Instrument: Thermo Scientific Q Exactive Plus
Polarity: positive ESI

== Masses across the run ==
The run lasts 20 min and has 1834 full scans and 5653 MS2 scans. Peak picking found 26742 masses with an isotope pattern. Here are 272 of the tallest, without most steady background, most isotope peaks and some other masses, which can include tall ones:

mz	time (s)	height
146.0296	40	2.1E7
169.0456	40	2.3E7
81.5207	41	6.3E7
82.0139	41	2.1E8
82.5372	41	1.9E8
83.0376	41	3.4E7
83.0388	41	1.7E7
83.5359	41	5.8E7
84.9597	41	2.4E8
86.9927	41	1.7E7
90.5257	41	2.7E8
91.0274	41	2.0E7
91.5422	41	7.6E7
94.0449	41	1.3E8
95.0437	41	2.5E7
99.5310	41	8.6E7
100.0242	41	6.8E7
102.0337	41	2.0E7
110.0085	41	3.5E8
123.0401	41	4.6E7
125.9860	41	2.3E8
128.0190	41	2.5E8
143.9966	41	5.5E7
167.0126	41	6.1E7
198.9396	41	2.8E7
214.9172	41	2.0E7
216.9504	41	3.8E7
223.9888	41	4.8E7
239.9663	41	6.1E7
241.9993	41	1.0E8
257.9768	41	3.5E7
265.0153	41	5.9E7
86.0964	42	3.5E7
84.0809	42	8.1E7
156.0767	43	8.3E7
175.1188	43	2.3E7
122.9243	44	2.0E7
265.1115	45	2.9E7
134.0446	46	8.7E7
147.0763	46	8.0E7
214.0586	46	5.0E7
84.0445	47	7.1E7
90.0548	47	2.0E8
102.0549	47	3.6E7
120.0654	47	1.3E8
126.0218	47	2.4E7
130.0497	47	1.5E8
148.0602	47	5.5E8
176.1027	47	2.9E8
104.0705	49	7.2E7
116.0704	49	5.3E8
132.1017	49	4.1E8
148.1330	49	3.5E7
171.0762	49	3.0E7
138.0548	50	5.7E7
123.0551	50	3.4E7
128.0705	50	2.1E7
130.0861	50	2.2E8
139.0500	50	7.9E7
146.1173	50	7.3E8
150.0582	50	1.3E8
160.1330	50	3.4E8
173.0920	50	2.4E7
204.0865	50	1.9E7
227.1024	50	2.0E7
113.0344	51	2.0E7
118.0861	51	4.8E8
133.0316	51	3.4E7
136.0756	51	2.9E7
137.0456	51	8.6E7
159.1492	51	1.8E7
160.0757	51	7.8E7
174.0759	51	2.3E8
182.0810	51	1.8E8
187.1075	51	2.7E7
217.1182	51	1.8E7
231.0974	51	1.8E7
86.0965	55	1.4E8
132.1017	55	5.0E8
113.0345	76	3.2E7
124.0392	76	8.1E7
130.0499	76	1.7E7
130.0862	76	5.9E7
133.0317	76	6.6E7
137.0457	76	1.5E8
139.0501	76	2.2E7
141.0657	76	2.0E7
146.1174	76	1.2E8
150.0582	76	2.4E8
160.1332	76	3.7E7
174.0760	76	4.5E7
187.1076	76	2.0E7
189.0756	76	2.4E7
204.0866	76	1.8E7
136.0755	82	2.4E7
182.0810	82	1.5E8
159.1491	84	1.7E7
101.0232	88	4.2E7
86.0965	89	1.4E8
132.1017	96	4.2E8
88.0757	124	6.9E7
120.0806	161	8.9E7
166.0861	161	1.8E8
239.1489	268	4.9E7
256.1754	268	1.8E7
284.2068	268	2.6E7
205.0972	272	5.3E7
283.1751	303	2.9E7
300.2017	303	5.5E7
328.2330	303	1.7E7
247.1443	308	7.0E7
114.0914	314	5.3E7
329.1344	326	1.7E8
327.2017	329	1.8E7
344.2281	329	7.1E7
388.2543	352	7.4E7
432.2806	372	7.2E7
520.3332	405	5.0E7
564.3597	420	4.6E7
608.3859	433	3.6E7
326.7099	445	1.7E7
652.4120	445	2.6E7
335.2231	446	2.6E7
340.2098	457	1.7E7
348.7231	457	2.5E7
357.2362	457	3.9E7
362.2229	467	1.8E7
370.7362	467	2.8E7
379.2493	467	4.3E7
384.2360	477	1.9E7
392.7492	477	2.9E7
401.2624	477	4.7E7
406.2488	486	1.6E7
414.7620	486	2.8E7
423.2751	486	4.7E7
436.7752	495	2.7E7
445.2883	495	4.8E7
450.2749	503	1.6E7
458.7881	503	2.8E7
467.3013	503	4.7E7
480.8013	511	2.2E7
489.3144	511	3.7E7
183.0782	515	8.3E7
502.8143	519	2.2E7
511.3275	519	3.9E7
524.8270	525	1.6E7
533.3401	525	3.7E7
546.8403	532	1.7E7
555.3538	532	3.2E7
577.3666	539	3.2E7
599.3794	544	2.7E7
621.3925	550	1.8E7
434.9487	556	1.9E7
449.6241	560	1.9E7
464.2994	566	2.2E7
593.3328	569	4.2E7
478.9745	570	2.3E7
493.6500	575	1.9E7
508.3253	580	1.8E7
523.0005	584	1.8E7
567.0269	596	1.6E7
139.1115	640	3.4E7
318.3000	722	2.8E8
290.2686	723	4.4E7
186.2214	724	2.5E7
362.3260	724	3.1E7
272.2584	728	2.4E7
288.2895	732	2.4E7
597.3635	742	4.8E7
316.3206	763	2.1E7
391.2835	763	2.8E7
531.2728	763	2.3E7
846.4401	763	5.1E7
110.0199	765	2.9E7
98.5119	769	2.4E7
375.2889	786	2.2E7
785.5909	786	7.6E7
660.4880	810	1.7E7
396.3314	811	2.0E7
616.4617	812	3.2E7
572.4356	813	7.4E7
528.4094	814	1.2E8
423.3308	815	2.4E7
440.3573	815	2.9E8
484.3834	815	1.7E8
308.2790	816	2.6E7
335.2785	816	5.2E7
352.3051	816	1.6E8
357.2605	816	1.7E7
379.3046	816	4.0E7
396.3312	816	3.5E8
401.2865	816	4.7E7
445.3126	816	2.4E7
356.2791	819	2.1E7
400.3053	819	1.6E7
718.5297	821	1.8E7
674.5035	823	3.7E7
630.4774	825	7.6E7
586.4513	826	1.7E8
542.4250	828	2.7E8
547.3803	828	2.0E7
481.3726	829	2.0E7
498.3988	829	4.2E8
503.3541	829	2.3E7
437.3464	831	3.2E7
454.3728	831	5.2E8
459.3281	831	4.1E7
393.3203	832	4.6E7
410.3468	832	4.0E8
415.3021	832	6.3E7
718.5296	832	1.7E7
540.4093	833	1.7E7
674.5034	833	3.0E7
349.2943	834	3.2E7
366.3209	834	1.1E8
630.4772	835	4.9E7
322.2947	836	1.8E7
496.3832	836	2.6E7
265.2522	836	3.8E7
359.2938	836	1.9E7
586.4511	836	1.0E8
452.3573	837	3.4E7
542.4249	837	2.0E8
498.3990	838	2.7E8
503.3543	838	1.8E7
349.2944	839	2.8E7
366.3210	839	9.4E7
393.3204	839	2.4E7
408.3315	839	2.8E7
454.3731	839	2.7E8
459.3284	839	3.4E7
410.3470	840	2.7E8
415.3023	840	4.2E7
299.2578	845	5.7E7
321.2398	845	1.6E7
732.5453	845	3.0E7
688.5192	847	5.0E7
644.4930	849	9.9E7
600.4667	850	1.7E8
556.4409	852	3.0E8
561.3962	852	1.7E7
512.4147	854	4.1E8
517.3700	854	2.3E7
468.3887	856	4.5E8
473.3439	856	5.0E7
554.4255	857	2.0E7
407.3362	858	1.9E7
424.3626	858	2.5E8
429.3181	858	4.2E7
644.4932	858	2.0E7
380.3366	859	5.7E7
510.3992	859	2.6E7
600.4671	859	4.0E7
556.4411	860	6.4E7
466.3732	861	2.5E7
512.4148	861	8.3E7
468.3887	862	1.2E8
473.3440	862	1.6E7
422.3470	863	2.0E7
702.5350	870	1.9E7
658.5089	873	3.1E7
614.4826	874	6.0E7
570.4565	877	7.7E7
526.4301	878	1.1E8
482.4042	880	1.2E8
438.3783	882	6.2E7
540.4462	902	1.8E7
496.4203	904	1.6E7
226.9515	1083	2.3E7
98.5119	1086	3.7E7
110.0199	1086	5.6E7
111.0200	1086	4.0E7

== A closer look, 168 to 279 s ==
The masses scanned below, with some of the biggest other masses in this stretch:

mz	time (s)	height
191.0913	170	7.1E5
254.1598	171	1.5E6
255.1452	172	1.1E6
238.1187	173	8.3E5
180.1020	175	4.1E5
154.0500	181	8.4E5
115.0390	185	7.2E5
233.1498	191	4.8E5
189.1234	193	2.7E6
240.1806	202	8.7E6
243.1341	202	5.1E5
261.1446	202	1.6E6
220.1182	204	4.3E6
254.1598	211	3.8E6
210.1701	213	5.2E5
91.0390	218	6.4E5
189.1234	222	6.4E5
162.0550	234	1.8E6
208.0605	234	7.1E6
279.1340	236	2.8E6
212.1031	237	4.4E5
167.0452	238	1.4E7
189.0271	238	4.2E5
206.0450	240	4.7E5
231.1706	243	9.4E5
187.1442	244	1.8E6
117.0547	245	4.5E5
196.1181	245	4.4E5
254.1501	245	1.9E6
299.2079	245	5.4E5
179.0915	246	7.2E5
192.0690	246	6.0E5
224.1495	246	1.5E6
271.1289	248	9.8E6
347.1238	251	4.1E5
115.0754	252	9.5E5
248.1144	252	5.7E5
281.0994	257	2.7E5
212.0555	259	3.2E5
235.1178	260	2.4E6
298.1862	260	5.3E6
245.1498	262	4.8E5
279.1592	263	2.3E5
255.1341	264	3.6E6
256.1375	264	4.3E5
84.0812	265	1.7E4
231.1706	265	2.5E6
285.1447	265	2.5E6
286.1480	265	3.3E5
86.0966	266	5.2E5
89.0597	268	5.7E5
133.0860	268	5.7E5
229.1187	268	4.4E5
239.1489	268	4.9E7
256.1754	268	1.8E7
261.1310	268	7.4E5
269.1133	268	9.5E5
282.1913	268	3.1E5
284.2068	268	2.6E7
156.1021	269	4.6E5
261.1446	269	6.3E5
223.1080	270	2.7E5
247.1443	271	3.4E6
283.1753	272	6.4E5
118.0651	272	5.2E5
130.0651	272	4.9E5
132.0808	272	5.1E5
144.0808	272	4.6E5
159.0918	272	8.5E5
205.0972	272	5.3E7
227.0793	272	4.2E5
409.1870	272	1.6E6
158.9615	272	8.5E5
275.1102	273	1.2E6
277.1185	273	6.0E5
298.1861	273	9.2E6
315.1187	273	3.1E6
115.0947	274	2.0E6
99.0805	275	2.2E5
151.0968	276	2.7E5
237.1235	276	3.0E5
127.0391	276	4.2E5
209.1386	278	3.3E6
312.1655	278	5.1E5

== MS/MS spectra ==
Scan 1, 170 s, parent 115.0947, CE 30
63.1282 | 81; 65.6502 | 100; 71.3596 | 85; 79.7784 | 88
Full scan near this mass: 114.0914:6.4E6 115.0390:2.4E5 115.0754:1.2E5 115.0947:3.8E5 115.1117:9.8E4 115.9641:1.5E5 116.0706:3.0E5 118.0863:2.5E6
Ion formula probably C6H12NO+. What was isolated is the M+1 isotope of that ion. The spectrum may be mixed.

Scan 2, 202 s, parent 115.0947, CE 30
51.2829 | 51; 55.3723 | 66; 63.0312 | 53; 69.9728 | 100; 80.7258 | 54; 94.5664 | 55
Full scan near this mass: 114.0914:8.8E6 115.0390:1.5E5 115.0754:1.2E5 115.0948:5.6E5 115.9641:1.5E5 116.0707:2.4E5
Ion formula probably C6H12NO+. What was isolated is the M+1 isotope of that ion. The spectrum may be mixed.

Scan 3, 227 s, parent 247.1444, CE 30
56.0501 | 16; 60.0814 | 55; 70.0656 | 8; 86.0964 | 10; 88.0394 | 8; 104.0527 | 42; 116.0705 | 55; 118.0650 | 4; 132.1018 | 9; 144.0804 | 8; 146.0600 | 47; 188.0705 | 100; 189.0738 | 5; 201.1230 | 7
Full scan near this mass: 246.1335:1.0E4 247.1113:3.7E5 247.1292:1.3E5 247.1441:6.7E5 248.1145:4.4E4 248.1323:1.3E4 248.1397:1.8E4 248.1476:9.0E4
Ion formula probably C14H19N2O2+.
Assigned peaks:
- 188.0705 C11H10NO2+
- 146.0600 C9H8NO+
- 144.0804 C10H10N+
- 132.1018 C6H14NO2+
- 118.0650 C8H8N+
- 116.0705 C5H10NO2+
- 88.0394 C3H6NO2+
- 86.0964 C5H12N+
- 70.0656 C4H8N+
- 60.0814 C3H10N+
- 56.0501 C3H6N+

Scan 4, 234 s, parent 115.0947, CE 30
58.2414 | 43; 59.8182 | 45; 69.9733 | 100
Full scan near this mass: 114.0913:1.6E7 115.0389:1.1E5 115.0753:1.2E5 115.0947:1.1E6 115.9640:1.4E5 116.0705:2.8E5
Ion formula probably C6H12NO+. What was isolated is the M+1 isotope of that ion.

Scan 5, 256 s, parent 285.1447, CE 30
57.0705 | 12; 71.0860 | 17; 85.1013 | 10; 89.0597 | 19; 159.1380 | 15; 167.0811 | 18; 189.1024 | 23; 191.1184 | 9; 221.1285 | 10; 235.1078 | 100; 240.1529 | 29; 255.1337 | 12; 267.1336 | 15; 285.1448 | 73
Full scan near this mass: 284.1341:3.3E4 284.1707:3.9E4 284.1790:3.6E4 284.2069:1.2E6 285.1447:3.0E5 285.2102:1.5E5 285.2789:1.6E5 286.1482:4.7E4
Ion formula probably C13H21N2O5+. The spectrum may be mixed.
Assigned peaks:
- 285.1448 precursor
- 267.1336 C13H19N2O4+
- 255.1337 C12H19N2O4+
- 235.1078 C12H15N2O3+
- 221.1285 C12H17N2O2+
- 191.1184 C11H15N2O+
- 189.1024 C11H13N2O+
- 167.0811 C8H11N2O2+
- 159.1380 C9H19O2+
- 89.0597 C4H9O2+
- 85.1013 C6H13+
- 71.0860 C5H11+
- 57.0705 C4H9+

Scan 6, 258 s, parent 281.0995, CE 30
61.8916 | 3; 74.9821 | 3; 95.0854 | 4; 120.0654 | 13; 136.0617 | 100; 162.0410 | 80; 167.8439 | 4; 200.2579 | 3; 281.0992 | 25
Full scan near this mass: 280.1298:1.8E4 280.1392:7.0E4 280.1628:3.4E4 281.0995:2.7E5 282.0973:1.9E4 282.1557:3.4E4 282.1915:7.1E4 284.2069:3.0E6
[M+H]+ of C10H12N6O4; best candidate, uncertain: 3-hydroxy-2-(7H-purin-6-ylcarbamoylamino)butanoic acid, CC(O)C(NC(=O)Nc1ncnc2nc[nH]c12)C(=O)O.
Candidates for C10H12N6O4 [M+H]+, with the chance of each:
- 0.66 3-hydroxy-2-(7H-purin-6-ylcarbamoylamino)butanoic acid, CC(O)C(NC(=O)Nc1ncnc2nc[nH]c12)C(=O)O
- 0.34 other
Assigned peaks:
- 281.0992 precursor
- 162.0410 C6H4N5O+
- 136.0617 C5H6N5+
- 120.0654 C4H10NO3+

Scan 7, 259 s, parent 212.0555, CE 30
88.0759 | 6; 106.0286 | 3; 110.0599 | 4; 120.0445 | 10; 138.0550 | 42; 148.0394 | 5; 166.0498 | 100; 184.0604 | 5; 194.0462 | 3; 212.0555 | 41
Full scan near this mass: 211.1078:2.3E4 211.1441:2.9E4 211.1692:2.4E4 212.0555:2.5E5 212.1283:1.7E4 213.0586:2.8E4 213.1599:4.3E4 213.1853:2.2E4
Ion C9H10NO5+, likely [M+H]+ of C9H9NO5; structure open. Class: Carboxylic acids and derivatives.
Assigned peaks:
- 212.0555 precursor
- 184.0604 C8H10NO4+
- 166.0498 C8H8NO3+
- 148.0394 C8H6NO2+
- 138.0550 C7H8NO2+
- 120.0445 C7H6NO+

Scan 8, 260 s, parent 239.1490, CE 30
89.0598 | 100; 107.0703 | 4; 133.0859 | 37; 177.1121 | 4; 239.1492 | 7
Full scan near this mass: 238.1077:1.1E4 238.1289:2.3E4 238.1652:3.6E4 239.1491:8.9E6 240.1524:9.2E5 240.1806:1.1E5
Composition C10H23O6+; not identified further. Class: Organooxygen compounds.
Assigned peaks:
- 239.1492 precursor
- 89.0598 C4H9O2+

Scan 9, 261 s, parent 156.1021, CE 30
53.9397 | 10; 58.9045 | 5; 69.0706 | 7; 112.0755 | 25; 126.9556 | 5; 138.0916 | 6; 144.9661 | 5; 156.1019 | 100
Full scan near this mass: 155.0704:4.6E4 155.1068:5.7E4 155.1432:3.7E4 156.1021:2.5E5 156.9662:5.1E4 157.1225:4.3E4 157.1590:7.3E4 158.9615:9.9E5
Composition C8H14NO2+; not identified further.
Assigned peaks:
- 156.1019 precursor
- 138.0916 C8H12NO+
- 112.0755 C6H10NO+
- 69.0706 C5H9+

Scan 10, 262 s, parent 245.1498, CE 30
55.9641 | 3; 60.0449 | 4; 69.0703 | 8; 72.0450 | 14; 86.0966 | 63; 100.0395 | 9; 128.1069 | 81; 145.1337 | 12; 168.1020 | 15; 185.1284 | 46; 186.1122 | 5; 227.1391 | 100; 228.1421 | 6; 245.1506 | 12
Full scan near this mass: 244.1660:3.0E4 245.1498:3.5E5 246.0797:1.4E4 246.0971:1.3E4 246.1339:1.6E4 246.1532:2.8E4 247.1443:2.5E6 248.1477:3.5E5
Ion C11H21N2O4+, likely [M+H]+ of C11H20N2O4; structure open.
Candidates for C11H20N2O4 [M+H]+, with the chance of each:
- 0.22 CC(=O)NCCCCCNC(=O)CCC(=O)O (in silico)
- 0.78 other
Assigned peaks:
- 245.1506 precursor
- 227.1391 C11H19N2O3+
- 186.1122 C9H16NO3+
- 185.1284 C9H17N2O2+
- 168.1020 C9H14NO2+
- 145.1337 C7H17N2O+
- 128.1069 C7H14NO+
- 100.0395 C4H6NO2+
- 86.0966 C5H12N+
- 72.0450 C3H6NO+
- 69.0703 C5H9+

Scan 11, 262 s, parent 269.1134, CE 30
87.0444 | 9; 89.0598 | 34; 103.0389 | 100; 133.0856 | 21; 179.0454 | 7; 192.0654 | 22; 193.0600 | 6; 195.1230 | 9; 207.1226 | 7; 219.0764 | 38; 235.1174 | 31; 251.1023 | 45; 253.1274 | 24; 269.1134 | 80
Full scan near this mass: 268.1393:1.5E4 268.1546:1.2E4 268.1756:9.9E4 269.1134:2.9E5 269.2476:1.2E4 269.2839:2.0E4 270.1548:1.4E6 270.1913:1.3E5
Ion formula probably C12H17N2O5+. A better scan would help confirm this.
Assigned peaks:
- 269.1134 precursor
- 251.1023 C12H15N2O4+
- 219.0764 C11H11N2O3+
- 193.0600 C9H9N2O3+
- 192.0654 C10H10NO3+
- 179.0454 C8H7N2O3+
- 103.0389 C4H7O3+
- 89.0598 C4H9O2+
- 87.0444 C4H7O2+

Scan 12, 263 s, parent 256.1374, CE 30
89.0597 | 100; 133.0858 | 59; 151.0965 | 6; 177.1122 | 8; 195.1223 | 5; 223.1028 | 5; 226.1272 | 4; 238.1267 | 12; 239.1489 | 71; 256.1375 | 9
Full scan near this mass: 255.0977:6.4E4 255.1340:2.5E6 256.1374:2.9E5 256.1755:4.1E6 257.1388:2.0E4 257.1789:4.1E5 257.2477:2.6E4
Ion C9H22NO7+, likely [M+NH4]+ of C9H18O7; structure open. The spectrum may be mixed.
Candidates for C9H18O7 [M+NH4]+, with the chance of each:
- 0.47 O=C(O)OCCOCCOCCOCCO
- 0.53 other
Assigned peaks:
- 256.1375 precursor
- 195.1223 C8H19O5+
- 177.1122 C8H17O4+
- 151.0965 C6H15O4+
- 89.0597 C4H9O2+

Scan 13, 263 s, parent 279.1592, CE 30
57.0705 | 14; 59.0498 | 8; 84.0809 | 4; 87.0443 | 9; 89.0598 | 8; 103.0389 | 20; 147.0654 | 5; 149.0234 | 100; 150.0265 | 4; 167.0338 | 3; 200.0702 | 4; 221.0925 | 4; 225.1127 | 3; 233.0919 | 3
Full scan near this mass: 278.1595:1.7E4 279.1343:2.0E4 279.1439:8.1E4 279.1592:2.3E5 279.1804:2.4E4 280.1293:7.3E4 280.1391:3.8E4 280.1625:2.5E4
Ion C16H23O4+, likely [M+H]+ of C16H22O4; structure open. Class: Benzene and substituted derivatives.
Assigned peaks:
- 149.0234 C8H5O3+
- 147.0654 C6H11O4+
- 103.0389 C4H7O3+
- 87.0443 C4H7O2+
- 59.0498 C3H7O+
- 57.0705 C4H9+

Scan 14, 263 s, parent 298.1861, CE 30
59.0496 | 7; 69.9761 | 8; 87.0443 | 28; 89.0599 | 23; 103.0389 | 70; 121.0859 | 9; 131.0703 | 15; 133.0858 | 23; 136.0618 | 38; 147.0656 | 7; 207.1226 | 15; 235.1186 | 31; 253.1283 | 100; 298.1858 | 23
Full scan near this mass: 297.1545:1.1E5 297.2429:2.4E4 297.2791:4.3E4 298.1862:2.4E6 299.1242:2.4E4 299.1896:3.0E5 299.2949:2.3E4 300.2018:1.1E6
Composition C12H28NO7+; not identified further. A better scan would help confirm this.
Assigned peaks:
- 298.1858 precursor
- 253.1283 C10H21O7+
- 235.1186 C10H19O6+
- 207.1226 C9H19O5+
- 147.0656 C6H11O4+
- 131.0703 C6H11O3+
- 121.0859 C5H13O3+
- 103.0389 C4H7O3+
- 89.0599 C4H9O2+
- 87.0443 C4H7O2+
- 59.0496 C3H7O+

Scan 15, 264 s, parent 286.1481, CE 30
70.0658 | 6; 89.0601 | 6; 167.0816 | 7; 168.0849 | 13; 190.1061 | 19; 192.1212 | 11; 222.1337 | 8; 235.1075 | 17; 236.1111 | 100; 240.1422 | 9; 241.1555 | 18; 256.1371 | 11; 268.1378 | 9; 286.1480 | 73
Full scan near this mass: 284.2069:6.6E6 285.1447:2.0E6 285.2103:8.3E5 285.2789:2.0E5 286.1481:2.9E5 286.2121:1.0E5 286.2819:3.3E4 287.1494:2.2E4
Neutral losses: CH2O to 256.1371. Small ions: 89.0601 C4H9O2+, 70.0658 C4H8N+.

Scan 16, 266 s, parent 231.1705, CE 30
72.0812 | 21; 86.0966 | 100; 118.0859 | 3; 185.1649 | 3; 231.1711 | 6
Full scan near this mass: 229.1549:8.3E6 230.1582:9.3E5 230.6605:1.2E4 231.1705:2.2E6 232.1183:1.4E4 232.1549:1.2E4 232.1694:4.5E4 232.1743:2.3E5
Tentatively H-Ile-Val-OH, CCC(C)C(N)C(=O)NC(C(=O)O)C(C)C or a related isomer (C11H22N2O3, [M+H]+). Class: Carboxylic acids and derivatives.
Candidates for C11H22N2O3 [M+H]+, with the chance of each:
- 0.39 H-Ile-Val-OH, CCC(C)C(N)C(=O)NC(C(=O)O)C(C)C
- 0.06 Leucylvaline, CC(C)CC(N)C(=O)NC(C(=O)O)C(C)C
- 0.55 other
Assigned peaks:
- 231.1711 precursor
- 86.0966 C5H12N+
- 72.0812 C4H10N+

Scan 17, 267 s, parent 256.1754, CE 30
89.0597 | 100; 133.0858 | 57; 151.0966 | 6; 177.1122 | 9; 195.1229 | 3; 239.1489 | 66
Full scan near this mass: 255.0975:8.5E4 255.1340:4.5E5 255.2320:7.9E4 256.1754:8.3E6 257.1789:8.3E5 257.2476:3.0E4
Elutes with scan 8, and together they fit one molecule, C10H22O6, as [M+H]+ there and [M+NH4]+ here. C10H22O6, seen as [M+NH4]+; assigned to pentaethylene glycol, OCCOCCOCCOCCOCCO. Class: Organooxygen compounds.
Candidates for C10H22O6 [M+NH4]+, with the chance of each:
- 0.91 pentaethylene glycol, OCCOCCOCCOCCOCCO
- 0.09 other
Assigned peaks:
- 239.1489 C10H23O6+
- 177.1122 C8H17O4+
- 151.0966 C6H15O4+
- 89.0597 C4H9O2+

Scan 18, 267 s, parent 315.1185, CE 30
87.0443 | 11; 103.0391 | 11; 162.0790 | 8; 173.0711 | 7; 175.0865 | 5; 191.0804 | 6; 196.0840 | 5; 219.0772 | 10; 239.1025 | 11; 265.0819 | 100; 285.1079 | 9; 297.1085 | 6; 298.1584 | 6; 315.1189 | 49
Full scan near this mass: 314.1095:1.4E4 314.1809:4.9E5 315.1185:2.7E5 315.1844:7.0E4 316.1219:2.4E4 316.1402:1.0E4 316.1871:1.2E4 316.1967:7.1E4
Ion C13H19N2O7+, likely [M+H]+ of C13H18N2O7; structure open. Class: Carboxylic acids and derivatives.
Candidates for C13H18N2O7 [M+H]+, with the chance of each:
- 0.11 COC1=C(NC(CO)C(=O)O)C=C(CO)CC1=NCC(=O)O (in silico)
- 0.89 other
Assigned peaks:
- 315.1189 precursor
- 297.1085 C13H17N2O6+
- 285.1079 C12H17N2O6+
- 265.0819 C12H13N2O5+
- 239.1025 C11H15N2O4+
- 219.0772 C11H11N2O3+
- 175.0865 C10H11N2O+
- 173.0711 C10H9N2O+
- 103.0391 C4H7O3+
- 87.0443 C4H7O2+

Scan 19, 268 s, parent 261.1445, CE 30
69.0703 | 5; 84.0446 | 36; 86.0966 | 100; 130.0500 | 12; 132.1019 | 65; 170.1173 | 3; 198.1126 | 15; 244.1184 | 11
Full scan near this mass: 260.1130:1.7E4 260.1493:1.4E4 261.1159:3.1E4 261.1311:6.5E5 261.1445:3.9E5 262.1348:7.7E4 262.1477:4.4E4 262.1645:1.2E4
[M+H]+, C11H20N2O5, CC(C)CC(NC(=O)CCC(N)C(=O)O)C(=O)O, gamma-Glutamylleucine [level 2] No standard was run, so an isomer is possible.
Assigned peaks:
- 244.1184 C11H18NO5+
- 198.1126 C10H16NO3+
- 170.1173 C9H16NO2+
- 132.1019 C6H14NO2+
- 130.0500 C5H8NO3+
- 86.0966 C5H12N+
- 84.0446 C4H6NO+

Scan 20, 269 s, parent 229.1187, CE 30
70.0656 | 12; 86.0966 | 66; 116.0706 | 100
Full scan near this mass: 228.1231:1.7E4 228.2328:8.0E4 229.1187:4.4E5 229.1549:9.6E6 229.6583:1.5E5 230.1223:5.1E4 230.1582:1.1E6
Ion C10H17N2O4+, likely [M+H]+ of C10H16N2O4; structure open. Class: Carboxylic acids and derivatives. The spectrum may be mixed.
Candidates for C10H16N2O4 [M+H]+, with the chance of each:
- 0.18 Pyroglutamylvaline, CC(C)C(NC(=O)C1CCC(=O)N1)C(=O)O
- 0.03 Hydroxyprolyl-Proline, O=C(O)C1CCCN1C(=O)C1CC(O)CN1
- 0.03 CC(C)C(N)C(=O)N1C(=O)CCC1C(=O)O
- 0.76 other
Assigned peaks:
- 116.0706 C5H10NO2+
- 86.0966 C5H12N+
- 70.0656 C4H8N+

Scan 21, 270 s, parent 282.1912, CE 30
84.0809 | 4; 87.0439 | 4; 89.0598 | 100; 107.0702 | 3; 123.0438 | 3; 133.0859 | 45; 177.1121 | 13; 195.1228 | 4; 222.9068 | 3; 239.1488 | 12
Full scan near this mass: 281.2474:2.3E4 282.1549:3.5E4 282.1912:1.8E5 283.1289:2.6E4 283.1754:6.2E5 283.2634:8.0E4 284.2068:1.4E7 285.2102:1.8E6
Ion C12H28NO6+, likely [M+NH4]+ of C12H24O6; structure open. Class: Organooxygen compounds.
Candidates for C12H24O6 [M+NH4]+, with the chance of each:
- 0.56 18-Crown-6, C1COCCOCCOCCOCCOCCO1
- 0.44 other
Assigned peaks:
- 239.1488 C10H23O6+
- 177.1121 C8H17O4+
- 89.0598 C4H9O2+
- 87.0439 C4H7O2+

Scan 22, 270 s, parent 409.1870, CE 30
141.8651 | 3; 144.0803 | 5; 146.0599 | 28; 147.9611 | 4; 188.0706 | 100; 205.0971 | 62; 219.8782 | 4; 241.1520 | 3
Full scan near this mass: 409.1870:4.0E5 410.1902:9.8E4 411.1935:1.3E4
Composition C22H25N4O4+; not identified further. Class: Indoles and derivatives.
Assigned peaks:
- 205.0971 C11H13N2O2+
- 188.0706 C11H10NO2+
- 146.0599 C9H8NO+
- 144.0803 C10H10N+

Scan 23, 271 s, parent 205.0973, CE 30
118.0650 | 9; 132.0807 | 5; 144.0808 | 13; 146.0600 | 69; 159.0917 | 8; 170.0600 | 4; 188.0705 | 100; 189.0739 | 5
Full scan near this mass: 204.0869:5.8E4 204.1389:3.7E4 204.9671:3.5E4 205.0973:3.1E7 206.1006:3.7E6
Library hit: Tryptophan; C11H12N2O2; [M+H]+; NC(Cc1c[nH]c2ccccc12)C(=O)O. The spectrum does not separate it from O=C(O)CNCc1c[nH]c2ccccc12.
Assigned peaks:
- 188.0705 C11H10NO2+
- 170.0600 C11H8NO+
- 159.0917 C10H11N2+
- 146.0600 C9H8NO+
- 144.0808 C10H10N+
- 132.0807 C9H10N+
- 118.0650 C8H8N+

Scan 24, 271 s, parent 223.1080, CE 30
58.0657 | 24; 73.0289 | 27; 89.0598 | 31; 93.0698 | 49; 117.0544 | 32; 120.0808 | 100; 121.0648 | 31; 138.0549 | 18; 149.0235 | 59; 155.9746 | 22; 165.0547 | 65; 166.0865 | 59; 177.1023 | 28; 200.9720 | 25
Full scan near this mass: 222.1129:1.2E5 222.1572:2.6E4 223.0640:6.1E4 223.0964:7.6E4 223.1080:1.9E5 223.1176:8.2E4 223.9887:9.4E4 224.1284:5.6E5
Likely Glycyl-phenylalanine, NCC(=O)NC(Cc1ccccc1)C(=O)O or a close isomer (C11H14N2O3, [M+H]+). Class: Carboxylic acids and derivatives. The spectrum may be mixed.
Assigned peaks:
- 177.1023 C10H13N2O+
- 166.0865 C9H12NO2+
- 165.0547 C9H9O3+
- 149.0235 C8H5O3+
- 138.0549 C7H8NO2+
- 121.0648 C8H9O+
- 120.0808 C8H10N+
- 117.0544 C5H9O3+
- 93.0698 C7H9+
- 73.0289 C3H5O2+
- 58.0657 C3H8N+

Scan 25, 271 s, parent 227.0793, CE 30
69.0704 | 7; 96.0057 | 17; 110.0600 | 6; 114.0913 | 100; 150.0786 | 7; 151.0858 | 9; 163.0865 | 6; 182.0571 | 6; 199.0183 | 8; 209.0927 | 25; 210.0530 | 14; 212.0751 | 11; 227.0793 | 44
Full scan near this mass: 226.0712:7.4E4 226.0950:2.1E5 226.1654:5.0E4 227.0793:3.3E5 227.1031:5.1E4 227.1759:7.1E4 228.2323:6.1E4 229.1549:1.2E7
Elutes with scan 23, and the two masses fit one molecule, C11H12N2O2, as [M+H]+ there and [M+Na]+ here. That would make the ion C11H12N2NaO2+.

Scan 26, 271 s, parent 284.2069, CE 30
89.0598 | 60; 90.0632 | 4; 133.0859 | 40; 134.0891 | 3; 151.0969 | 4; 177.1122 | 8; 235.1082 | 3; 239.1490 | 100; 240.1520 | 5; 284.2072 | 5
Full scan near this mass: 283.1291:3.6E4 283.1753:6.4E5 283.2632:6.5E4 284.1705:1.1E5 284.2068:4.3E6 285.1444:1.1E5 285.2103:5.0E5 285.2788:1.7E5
[M+NH4]+ of C12H26O6; best candidate, uncertain: 3,6,9,12,15-Pentaoxaheptadecan-1-ol, CCOCCOCCOCCOCCOCCO.
Candidates for C12H26O6 [M+NH4]+, with the chance of each:
- 0.55 3,6,9,12,15-Pentaoxaheptadecan-1-ol, CCOCCOCCOCCOCCOCCO
- 0.45 other
Assigned peaks:
- 284.2072 precursor
- 239.1490 C10H23O6+
- 89.0598 C4H9O2+

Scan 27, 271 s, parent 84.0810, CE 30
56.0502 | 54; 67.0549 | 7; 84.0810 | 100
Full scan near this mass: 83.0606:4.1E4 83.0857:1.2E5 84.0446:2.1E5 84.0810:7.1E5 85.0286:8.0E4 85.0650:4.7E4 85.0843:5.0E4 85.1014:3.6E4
Ion C5H10N+, likely [M+H]+ of C5H9N; structure open.
Candidates for C5H11NO [M+H-H2O]+, with the chance of each:
- 0.18 Prolinol, OCC1CCCN1
- 0.82 other
Assigned peaks:
- 84.0810 precursor
- 67.0549 C5H7+
- 56.0502 C3H6N+

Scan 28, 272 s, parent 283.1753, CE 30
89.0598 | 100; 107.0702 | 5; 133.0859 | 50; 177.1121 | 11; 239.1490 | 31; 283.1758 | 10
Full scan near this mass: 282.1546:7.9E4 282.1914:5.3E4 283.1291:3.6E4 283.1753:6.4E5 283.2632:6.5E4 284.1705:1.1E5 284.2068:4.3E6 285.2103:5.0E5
Level 2: Hexaethylene glycol | C12H26O7 | [M+H]+ | OCCOCCOCCOCCOCCOCCO.
Assigned peaks:
- 283.1758 precursor
- 239.1490 C10H23O6+
- 177.1121 C8H17O4+
- 89.0598 C4H9O2+

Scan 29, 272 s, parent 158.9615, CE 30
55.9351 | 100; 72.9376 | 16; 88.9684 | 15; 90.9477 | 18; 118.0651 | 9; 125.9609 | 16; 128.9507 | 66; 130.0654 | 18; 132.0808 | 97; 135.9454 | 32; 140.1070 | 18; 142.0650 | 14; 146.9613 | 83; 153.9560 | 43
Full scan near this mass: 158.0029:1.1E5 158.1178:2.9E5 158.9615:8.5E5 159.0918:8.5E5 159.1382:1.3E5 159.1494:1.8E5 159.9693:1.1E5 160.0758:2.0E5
Reads as salt cluster ion. The spectrum may be mixed.

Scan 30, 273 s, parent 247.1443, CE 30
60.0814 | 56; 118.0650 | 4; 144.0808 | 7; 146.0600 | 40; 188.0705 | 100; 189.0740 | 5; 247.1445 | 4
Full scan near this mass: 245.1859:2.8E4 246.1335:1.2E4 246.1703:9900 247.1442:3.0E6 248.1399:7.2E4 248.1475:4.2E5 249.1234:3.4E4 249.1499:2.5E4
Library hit: Hypaphorine; C14H18N2O2; [M+H]+; C[N+](C)(C)C(Cc1c[nH]c2ccccc12)C(=O)[O-]. Belongs to Organic acids and derivatives / Carboxylic acids and derivatives.
Assigned peaks:
- 247.1445 precursor
- 188.0705 C11H10NO2+
- 146.0600 C9H8NO+
- 144.0808 C10H10N+
- 118.0650 C8H8N+
- 60.0814 C3H10N+ protonated trimethylamine

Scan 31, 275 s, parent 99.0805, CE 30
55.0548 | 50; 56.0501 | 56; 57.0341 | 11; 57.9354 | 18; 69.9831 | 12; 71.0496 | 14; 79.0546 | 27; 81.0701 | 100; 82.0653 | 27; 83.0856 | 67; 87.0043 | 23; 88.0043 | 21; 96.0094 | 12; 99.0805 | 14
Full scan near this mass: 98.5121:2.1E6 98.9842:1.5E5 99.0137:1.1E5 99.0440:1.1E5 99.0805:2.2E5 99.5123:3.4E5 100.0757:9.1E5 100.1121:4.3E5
Ion C6H11O+, likely [M+H]+ of C6H10O; structure open. The spectrum may be mixed.

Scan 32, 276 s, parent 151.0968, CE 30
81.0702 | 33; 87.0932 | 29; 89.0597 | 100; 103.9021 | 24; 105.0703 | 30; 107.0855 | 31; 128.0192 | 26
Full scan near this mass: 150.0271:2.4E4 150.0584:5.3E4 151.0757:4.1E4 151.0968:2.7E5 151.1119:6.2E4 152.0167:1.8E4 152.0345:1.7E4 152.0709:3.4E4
Ion C6H15O4+, likely [M+H]+ of C6H14O4; structure open.

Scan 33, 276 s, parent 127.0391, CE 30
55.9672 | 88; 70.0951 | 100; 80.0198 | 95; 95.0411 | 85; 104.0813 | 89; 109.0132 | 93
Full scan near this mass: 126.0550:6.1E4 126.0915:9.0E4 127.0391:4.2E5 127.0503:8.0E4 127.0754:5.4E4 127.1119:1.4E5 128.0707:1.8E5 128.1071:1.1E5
Ion formula probably C6H7O3+. This ion alone may not settle the call. Much of the strong signal is not assigned to this ion.

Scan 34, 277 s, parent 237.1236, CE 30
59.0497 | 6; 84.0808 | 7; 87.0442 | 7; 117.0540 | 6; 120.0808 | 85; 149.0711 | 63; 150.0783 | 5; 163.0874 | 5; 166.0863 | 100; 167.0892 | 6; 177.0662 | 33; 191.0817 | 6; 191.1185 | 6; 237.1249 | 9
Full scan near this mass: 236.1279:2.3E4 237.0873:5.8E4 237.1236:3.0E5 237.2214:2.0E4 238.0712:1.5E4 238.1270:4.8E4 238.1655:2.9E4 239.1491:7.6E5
Ion C12H17N2O3+, likely [M+H]+ of C12H16N2O3; structure open. Class: Carboxylic acids and derivatives.
Candidates for C12H16N2O3 [M+H]+, with the chance of each:
- 0.28 Ala-phe, CC(N)C(=O)NC(Cc1ccccc1)C(=O)O
- 0.72 other
Assigned peaks:
- 237.1249 precursor
- 191.1185 C11H15N2O+
- 191.0817 C10H11N2O2+
- 177.0662 C9H9N2O2+
- 166.0863 C9H12NO2+
- 163.0874 C9H11N2O+
- 149.0711 C8H9N2O+
- 120.0808 C8H10N+
- 117.0540 C5H9O3+
- 87.0442 C4H7O2+
- 84.0808 C5H10N+
- 59.0497 C3H7O+

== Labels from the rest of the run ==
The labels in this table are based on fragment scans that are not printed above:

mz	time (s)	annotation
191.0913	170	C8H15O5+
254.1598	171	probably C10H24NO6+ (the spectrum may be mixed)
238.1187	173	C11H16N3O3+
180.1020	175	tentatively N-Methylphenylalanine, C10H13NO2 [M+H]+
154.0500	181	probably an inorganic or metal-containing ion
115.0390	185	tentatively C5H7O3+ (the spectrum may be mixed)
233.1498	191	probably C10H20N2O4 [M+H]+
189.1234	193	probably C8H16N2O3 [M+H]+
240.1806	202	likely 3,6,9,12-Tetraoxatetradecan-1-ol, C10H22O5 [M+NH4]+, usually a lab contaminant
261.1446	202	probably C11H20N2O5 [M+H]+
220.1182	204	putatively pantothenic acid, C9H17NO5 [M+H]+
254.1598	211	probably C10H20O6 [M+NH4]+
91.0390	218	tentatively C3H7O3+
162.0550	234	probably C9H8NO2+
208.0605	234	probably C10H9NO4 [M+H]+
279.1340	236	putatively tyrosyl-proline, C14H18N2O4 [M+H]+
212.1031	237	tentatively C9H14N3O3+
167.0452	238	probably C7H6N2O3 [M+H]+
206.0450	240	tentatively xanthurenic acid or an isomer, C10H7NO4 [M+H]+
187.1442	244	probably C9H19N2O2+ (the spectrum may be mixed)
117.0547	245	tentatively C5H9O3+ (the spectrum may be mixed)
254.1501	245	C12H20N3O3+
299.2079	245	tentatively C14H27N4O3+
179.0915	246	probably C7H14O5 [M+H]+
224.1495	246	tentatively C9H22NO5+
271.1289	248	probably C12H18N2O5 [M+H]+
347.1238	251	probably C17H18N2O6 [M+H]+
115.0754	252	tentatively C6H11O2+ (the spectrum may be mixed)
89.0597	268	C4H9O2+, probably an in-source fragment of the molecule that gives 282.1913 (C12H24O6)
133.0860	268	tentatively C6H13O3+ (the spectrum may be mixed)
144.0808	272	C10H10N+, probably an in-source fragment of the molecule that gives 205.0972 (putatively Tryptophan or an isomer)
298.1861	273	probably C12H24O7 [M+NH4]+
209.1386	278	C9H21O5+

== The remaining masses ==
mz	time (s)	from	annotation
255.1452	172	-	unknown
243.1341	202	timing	probably [M+H-H2O]+ of the molecule that gives 261.1446 (C11H20N2O5)
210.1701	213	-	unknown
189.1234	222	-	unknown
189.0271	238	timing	probably [M+Na]+ of the molecule that gives 167.0452 (C7H6N2O3)
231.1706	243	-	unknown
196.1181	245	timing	probably [M+NH4]+ of the molecule that gives 179.0915 (C7H14O5)
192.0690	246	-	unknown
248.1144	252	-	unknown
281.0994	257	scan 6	tentatively 3-hydroxy-2-(7H-purin-6-ylcarbamoylamino)butanoic acid, C10H12N6O4 [M+H]+
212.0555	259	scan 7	probably C9H9NO5 [M+H]+
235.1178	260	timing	probably an in-source fragment of the molecule that gives 298.1862 (C12H28NO7+)
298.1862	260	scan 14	probably C12H28NO7+
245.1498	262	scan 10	probably C11H20N2O4 [M+H]+
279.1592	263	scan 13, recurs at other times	probably C16H22O4 [M+H]+ (perhaps background, or a peak's tail)
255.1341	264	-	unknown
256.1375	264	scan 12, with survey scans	probably an isotope peak of 255.1341, and not the ion that its scan alone suggests
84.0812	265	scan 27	probably C5H9N [M+H]+
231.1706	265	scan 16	tentatively H-Ile-Val-OH or an isomer, C11H22N2O3 [M+H]+
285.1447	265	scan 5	tentatively C13H21N2O5+ (the spectrum may be mixed)
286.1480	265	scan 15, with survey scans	probably an isotope peak of 285.1447
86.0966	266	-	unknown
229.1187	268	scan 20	probably C10H16N2O4 [M+H]+ (the spectrum may be mixed)
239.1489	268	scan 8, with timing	probably [M+H]+ of the molecule that gives 256.1754 (pentaethylene glycol), usually a lab contaminant
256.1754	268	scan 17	pentaethylene glycol, C10H22O6 [M+NH4]+, usually a lab contaminant
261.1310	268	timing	probably [M+Na]+ of the molecule that gives 256.1754 (pentaethylene glycol), usually a lab contaminant
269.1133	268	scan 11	tentatively C12H17N2O5+
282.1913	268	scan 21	probably C12H24O6 [M+NH4]+
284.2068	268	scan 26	tentatively 3,6,9,12,15-Pentaoxaheptadecan-1-ol, C12H26O6 [M+NH4]+, usually a lab contaminant
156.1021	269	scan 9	C8H14NO2+
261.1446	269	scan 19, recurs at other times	putatively gamma-Glutamylleucine or an isomer, C11H20N2O5 [M+H]+ (perhaps background, or a peak's tail)
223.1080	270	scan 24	likely Glycyl-phenylalanine or an isomer, C11H14N2O3 [M+H]+ (the spectrum may be mixed)
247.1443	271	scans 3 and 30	putatively Hypaphorine, C14H18N2O2 [M+H]+
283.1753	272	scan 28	putatively Hexaethylene glycol, C12H26O7 [M+H]+, usually a lab contaminant
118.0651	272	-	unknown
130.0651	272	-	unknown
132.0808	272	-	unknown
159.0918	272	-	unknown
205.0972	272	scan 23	putatively Tryptophan or an isomer, C11H12N2O2 [M+H]+
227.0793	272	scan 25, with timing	probably [M+Na]+ of the molecule that gives 205.0972 (putatively Tryptophan or an isomer)
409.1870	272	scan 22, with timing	probably [2M+H]+ of the molecule that gives 205.0972 (putatively Tryptophan or an isomer)
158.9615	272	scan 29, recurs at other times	probably a salt cluster ion (perhaps background, or a peak's tail)
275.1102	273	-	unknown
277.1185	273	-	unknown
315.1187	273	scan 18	probably C13H18N2O7 [M+H]+
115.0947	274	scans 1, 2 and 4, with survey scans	probably an isotope peak of 114.0914
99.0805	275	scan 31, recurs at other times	probably C6H10O [M+H]+ (the spectrum may be mixed) (perhaps background, or a peak's tail)
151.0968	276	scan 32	probably C6H14O4 [M+H]+
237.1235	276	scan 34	probably C12H16N2O3 [M+H]+
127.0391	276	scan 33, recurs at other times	tentatively C6H7O3+ (the spectrum may be mixed) (perhaps background, or a peak's tail)
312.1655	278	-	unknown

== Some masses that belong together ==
- At 202 s, 2 masses probably come from one molecule, C11H20N2O5: 261.1446 [M+H]+ and 243.1341 [M+H-H2O]+.
- At 238 s, 2 masses probably come from one molecule, C7H6N2O3: 167.0452 [M+H]+ and 189.0271 [M+Na]+.
- At 246 s, 2 masses probably come from one molecule, C7H14O5: 179.0915 [M+H]+ and 196.1181 [M+NH4]+.
- At 268 s, 3 masses probably come from one molecule, pentaethylene glycol (C10H22O6), usually a lab contaminant: 256.1754 [M+NH4]+, 239.1489 [M+H]+ and 261.1310 [M+Na]+.
- At 268 s, 2 masses probably come from one molecule, C12H24O6: 282.1913 [M+NH4]+ and 89.0597 fragment.
- At 272 s, 4 masses probably come from one molecule, putatively Tryptophan or an isomer (C11H12N2O2): 205.0972 [M+H]+, 227.0793 [M+Na]+, 409.1870 [2M+H]+ and 144.0808 fragment.